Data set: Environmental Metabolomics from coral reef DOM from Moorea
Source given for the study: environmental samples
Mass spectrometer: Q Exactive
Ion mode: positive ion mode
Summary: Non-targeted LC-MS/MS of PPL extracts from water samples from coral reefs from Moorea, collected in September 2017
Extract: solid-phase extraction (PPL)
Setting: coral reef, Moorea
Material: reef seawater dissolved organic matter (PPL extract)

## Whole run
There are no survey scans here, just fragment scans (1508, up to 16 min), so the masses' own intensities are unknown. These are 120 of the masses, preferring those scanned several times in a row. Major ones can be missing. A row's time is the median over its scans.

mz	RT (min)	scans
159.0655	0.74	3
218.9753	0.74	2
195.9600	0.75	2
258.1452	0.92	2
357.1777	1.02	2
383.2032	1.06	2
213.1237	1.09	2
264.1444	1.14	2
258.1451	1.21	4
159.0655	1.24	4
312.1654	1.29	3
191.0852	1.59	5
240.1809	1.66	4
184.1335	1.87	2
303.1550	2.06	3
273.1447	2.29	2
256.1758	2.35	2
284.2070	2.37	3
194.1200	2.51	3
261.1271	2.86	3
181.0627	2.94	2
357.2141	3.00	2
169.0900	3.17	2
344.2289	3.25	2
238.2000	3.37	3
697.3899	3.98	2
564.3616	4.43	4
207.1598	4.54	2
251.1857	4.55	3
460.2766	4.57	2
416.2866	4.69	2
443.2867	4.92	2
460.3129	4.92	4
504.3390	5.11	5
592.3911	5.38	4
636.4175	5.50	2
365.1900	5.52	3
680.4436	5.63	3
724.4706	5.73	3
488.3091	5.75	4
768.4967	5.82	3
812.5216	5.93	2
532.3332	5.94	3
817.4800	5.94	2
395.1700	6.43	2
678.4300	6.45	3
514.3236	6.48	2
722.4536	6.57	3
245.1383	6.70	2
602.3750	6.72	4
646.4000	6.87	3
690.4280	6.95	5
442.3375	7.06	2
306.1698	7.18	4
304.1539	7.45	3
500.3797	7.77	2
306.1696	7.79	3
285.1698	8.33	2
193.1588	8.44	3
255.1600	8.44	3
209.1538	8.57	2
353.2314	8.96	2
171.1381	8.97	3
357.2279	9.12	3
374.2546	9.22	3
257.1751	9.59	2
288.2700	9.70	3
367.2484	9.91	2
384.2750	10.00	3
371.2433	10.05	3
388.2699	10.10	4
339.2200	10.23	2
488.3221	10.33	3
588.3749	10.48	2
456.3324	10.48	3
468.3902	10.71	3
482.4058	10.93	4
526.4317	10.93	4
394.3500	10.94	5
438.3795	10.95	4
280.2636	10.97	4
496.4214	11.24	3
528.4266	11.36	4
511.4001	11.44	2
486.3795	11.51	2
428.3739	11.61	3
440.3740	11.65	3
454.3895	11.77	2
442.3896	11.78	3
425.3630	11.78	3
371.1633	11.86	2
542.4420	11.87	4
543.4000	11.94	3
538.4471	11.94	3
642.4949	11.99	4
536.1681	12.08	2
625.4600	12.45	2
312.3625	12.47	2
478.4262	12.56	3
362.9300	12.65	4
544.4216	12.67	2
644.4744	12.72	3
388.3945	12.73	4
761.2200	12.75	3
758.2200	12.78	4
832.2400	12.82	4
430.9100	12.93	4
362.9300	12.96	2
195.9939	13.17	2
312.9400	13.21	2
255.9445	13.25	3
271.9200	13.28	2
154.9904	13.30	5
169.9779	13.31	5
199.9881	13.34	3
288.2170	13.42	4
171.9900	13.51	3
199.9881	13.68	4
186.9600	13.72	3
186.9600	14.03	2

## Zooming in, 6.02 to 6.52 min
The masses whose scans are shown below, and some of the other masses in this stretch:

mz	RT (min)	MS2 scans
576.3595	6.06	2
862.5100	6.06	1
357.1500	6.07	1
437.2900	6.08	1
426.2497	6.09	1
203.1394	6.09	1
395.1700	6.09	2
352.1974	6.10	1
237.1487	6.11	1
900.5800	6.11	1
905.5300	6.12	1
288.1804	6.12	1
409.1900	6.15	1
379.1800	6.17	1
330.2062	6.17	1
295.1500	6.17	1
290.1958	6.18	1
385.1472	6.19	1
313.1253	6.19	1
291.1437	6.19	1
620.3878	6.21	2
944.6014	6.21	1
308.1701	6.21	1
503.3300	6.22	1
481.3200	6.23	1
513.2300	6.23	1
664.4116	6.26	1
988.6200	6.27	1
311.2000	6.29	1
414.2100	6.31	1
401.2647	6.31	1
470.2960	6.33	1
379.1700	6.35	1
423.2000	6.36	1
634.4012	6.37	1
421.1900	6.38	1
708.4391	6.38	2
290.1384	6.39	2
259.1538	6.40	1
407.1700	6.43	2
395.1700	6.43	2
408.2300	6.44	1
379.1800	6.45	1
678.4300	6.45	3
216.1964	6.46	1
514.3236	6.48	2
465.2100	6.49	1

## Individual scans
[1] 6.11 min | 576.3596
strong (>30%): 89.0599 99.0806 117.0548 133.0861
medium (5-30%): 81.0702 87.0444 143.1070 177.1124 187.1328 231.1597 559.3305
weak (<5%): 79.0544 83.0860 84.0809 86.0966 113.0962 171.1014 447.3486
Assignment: C25H54NO13+; most likely C25H50O13 as [M+NH4]+. No structure assigned.

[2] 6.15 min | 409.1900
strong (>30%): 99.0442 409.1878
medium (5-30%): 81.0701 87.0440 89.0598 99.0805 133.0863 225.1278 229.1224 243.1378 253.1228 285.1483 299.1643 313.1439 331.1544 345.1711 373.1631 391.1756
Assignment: Likely calcium adduct ion: CaC17H36NO5Cl+. A better scan would help confirm this.

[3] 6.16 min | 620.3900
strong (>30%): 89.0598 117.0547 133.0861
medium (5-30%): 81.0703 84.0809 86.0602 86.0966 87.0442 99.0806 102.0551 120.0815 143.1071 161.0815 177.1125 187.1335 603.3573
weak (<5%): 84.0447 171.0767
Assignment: By mass alone: 161.0815 C7H13O4+, 133.0861 C6H13O3+, 117.0547 C5H9O3+, 99.0806 C6H11O+, 89.0598 C4H9O2+. Candidate ion formulas, none certain: C33H54N3O8+, score 0.09.

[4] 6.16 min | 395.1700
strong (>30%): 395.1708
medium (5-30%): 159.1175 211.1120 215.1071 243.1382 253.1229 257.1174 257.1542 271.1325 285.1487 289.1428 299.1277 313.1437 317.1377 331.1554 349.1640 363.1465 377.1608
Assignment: Fragments: 377.1608 C20H25O7+, 299.1277 C18H19O4+. C20H27O8+; most likely C20H26O8 as [M+H]+. No structure assigned.

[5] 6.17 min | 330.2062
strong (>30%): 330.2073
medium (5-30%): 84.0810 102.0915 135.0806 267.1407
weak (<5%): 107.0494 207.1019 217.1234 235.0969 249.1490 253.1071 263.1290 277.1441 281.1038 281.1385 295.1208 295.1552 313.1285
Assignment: [M+H]+ of C20H27NO3; a weak lead is CN(C)CC(O)COc1ccc(C(C)(C)c2ccc(O)cc2)cc1 or something close to it.
Ranked candidates for C20H27NO3 [M+H]+: 0.35 CN(C)CC(O)COc1ccc(C(C)(C)c2ccc(O)cc2)cc1 | 0.07 CCNCC(O)COc1ccc(C(C)(C)c2ccc(O)cc2)cc1 (in silico) | 0.58 not listed

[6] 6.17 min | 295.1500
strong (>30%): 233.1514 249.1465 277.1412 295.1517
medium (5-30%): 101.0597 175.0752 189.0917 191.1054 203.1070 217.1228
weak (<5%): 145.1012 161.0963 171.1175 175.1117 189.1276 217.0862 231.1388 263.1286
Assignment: Ion formula probably C14H24NaO5+.

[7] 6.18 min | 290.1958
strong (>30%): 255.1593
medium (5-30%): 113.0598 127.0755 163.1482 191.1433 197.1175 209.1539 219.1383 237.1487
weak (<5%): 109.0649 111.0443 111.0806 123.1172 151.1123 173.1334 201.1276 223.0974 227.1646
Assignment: C14H28NO5+; most likely C14H24O5 as [M+NH4]+. No structure assigned.

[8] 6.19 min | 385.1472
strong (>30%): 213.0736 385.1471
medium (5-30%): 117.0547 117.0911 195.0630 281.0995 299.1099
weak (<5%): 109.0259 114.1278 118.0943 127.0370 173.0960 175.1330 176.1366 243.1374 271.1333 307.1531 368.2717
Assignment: [M+Na]+ of C16H26O9; a weak lead is CC(O)CC(=O)OC(C)CC(=O)OC(C)CC(=O)OC(C)CC(=O)O or something close to it.
Ranked candidates for C16H26O9 [M+Na]+: 0.40 CC(O)CC(=O)OC(C)CC(=O)OC(C)CC(=O)OC(C)CC(=O)O | 0.60 not listed

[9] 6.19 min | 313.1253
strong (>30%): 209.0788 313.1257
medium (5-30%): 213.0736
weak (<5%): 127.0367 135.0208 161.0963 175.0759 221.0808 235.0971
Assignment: [M+Na]+ of C13H22O7; best candidate, uncertain: COC(=O)CC(C)OC(=O)CC(C)OC(=O)CC(C)O.
Ranked candidates for C13H22O7 [M+Na]+: 0.61 COC(=O)CC(C)OC(=O)CC(C)OC(=O)CC(C)O | 0.39 not listed

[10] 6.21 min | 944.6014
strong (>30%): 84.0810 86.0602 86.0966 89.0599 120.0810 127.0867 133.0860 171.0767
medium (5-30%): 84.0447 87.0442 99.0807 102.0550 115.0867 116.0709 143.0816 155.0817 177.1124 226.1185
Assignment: By mass alone: 133.0860 C6H13O3+, 120.0810 C8H10N+, 89.0599 C4H9O2+, 86.0602 C4H8NO+, 84.0810 C5H10N+.

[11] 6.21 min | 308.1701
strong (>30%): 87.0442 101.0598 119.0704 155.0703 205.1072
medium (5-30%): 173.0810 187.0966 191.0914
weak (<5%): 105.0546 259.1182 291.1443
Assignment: Appears at about the same time as scan 9, and the two masses fit one molecule, C13H22O7, as [M+Na]+ there and [M+NH4]+ here. [M+NH4]+ of C13H22O7; best candidate, uncertain: COC(=O)CC(C)OC(=O)CC(C)OC(=O)CC(C)O.
Ranked candidates for C13H22O7 [M+NH4]+: 0.51 COC(=O)CC(C)OC(=O)CC(C)OC(=O)CC(C)O | 0.49 not listed

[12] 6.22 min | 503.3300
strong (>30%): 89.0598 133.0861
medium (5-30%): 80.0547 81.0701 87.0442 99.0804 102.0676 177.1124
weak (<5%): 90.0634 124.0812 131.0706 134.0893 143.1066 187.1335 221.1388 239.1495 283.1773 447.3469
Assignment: By mass alone: 133.0861 C6H13O3+, 99.0804 C6H11O+, 89.0598 C4H9O2+, 87.0442 C4H7O2+, 81.0701 C6H9+.

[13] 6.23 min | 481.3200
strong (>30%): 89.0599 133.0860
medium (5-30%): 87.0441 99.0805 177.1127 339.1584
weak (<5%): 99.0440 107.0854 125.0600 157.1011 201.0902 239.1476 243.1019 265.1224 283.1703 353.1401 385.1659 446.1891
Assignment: By mass alone: 133.0860 C6H13O3+, 99.0805 C6H11O+, 89.0599 C4H9O2+, 87.0441 C4H7O2+.

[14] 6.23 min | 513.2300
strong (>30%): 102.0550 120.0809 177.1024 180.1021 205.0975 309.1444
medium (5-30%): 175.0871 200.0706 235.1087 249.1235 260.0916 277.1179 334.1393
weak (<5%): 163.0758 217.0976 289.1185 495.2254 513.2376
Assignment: By mass alone: 120.0809 C8H10N+, 102.0550 C4H8NO2+.

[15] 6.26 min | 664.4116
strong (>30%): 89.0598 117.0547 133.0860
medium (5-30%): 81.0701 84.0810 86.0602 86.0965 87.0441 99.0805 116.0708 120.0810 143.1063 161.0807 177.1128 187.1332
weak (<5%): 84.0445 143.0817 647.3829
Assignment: C29H62NO15+; most likely C29H58O15 as [M+NH4]+. No structure assigned.

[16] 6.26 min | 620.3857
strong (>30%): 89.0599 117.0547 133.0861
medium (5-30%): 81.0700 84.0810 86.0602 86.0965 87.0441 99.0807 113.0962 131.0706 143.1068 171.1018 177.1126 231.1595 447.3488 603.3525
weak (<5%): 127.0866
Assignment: C27H58NO14+; most likely C27H54O14 as [M+NH4]+. No structure assigned.

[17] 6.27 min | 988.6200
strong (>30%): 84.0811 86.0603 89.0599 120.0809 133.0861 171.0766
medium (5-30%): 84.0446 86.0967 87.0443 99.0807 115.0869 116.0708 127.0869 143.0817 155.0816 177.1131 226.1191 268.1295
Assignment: By mass alone: 133.0861 C6H13O3+, 120.0809 C8H10N+, 89.0599 C4H9O2+, 86.0603 C4H8NO+, 84.0811 C5H10N+.

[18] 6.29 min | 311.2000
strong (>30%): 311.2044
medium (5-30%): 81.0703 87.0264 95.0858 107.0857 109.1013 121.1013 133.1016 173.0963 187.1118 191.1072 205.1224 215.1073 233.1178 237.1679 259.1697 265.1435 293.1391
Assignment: By mass alone: 133.1016 C10H13+, 109.1013 C8H13+, 107.0857 C8H11+, 95.0858 C7H11+, 81.0703 C6H9+.

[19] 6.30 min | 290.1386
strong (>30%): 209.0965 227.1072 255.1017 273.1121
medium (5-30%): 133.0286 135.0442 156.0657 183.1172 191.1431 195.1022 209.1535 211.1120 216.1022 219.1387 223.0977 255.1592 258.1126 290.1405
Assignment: Mass differences fit NH3 to 273.1121, CH4O to 258.1126, H2O + NH3 to 255.1017. Assigned ions: 273.1121 C16H17O4+, 209.0965 C15H13O+. C16H20NO4+; most likely C16H16O4 as [M+NH4]+. No structure assigned.

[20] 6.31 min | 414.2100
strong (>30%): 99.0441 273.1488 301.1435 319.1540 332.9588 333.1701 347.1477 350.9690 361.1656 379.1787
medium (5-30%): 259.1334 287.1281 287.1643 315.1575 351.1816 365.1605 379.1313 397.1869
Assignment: By mass alone: 99.0441 C5H7O2+.

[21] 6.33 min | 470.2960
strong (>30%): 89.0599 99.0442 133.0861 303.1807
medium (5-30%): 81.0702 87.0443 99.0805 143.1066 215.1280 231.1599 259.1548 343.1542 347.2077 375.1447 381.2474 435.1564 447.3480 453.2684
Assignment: Mass differences fit NH3 to 453.2684. C21H44NO10+; most likely C21H40O10 as [M+NH4]+. No structure assigned.

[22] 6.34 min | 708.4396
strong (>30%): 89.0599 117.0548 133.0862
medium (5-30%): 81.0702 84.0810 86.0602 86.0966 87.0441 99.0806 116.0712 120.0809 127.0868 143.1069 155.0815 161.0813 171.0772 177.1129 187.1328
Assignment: Ion formula probably C31H66NO16+.

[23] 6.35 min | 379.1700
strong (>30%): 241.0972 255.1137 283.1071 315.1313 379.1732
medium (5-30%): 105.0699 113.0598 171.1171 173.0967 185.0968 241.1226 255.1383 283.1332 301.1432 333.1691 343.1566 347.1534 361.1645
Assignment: By mass alone: 171.1171 C13H15+, 113.0598 C6H9O2+, 105.0699 C8H9+.

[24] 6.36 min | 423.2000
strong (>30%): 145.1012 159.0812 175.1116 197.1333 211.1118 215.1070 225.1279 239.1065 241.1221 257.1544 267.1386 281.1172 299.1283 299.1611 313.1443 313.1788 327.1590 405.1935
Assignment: Ion formula probably C20H32NaO8+.

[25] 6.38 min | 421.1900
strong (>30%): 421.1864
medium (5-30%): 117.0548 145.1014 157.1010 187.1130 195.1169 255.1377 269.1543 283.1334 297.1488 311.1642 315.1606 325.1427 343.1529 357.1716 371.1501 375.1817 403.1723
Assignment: By mass alone: 157.1010 C12H13+, 145.1014 C11H13+, 117.0548 C5H9O3+.

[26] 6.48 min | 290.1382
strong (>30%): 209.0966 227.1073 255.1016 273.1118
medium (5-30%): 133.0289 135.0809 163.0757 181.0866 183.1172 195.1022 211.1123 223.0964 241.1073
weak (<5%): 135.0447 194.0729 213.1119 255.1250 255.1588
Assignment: Fragments: 273.1118 C16H17O4+, 255.1016 C16H15O3+, 227.1073 C15H15O2+, 223.0964 C12H15O4+, 211.1123 C15H15O+, 209.0966 C15H13O+. C16H20NO4+; most likely C16H16O4 as [M+NH4]+. No structure assigned.

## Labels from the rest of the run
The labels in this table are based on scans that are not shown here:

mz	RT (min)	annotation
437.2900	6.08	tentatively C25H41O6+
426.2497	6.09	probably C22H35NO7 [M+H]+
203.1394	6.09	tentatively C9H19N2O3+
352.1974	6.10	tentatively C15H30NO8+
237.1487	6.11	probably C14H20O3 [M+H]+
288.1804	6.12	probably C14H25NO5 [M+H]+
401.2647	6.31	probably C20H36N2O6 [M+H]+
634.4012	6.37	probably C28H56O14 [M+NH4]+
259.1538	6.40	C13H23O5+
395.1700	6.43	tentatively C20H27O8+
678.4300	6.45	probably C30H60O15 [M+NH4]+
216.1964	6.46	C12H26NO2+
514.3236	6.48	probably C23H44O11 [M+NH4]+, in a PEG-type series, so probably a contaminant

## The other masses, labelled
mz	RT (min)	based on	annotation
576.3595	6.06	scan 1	probably C25H50O13 [M+NH4]+
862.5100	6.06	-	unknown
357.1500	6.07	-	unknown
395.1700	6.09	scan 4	probably C20H26O8 [M+H]+
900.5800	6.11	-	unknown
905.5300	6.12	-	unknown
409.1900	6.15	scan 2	probably a calcium adduct ion
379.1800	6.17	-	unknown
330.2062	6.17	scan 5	tentatively CN(C)CC(O)COc1ccc(C(C)(C)c2ccc(O)cc2)cc1 or an isomer, C20H27NO3 [M+H]+, usually a lab contaminant
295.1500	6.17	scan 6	tentatively C14H24NaO5+
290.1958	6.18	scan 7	probably C14H24O5 [M+NH4]+
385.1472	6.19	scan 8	tentatively CC(O)CC(=O)OC(C)CC(=O)OC(C)CC(=O)OC(C)CC(=O)O or an isomer, C16H26O9 [M+Na]+
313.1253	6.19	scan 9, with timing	probably [M+Na]+ of the molecule that gives 308.1701 (tentatively COC(=O)CC(C)OC(=O)CC(C)OC(=O)CC(C)O)
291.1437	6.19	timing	probably [M+H]+ of the molecule that gives 308.1701 (tentatively COC(=O)CC(C)OC(=O)CC(C)OC(=O)CC(C)O)
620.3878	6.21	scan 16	probably C27H54O14 [M+NH4]+
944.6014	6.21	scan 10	unknown
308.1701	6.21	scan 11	tentatively COC(=O)CC(C)OC(=O)CC(C)OC(=O)CC(C)O, C13H22O7 [M+NH4]+
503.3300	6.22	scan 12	unknown
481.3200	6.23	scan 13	unknown
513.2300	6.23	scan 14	unknown
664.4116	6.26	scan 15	probably C29H58O15 [M+NH4]+
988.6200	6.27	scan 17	unknown
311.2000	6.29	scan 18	unknown
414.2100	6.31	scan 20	unknown
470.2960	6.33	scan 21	probably C21H40O10 [M+NH4]+, in a PEG-type series, so probably a contaminant
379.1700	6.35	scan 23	unknown
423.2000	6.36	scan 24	tentatively C20H32NaO8+
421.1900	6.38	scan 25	unknown
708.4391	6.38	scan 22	tentatively C31H66NO16+
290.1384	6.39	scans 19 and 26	probably C16H16O4 [M+NH4]+
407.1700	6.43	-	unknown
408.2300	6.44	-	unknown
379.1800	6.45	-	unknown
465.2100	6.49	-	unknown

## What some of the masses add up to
- At 6.21 min, 3 masses probably come from one molecule, tentatively COC(=O)CC(C)OC(=O)CC(C)OC(=O)CC(C)O (C13H22O7): 308.1701 [M+NH4]+, 291.1437 [M+H]+ and 313.1253 [M+Na]+.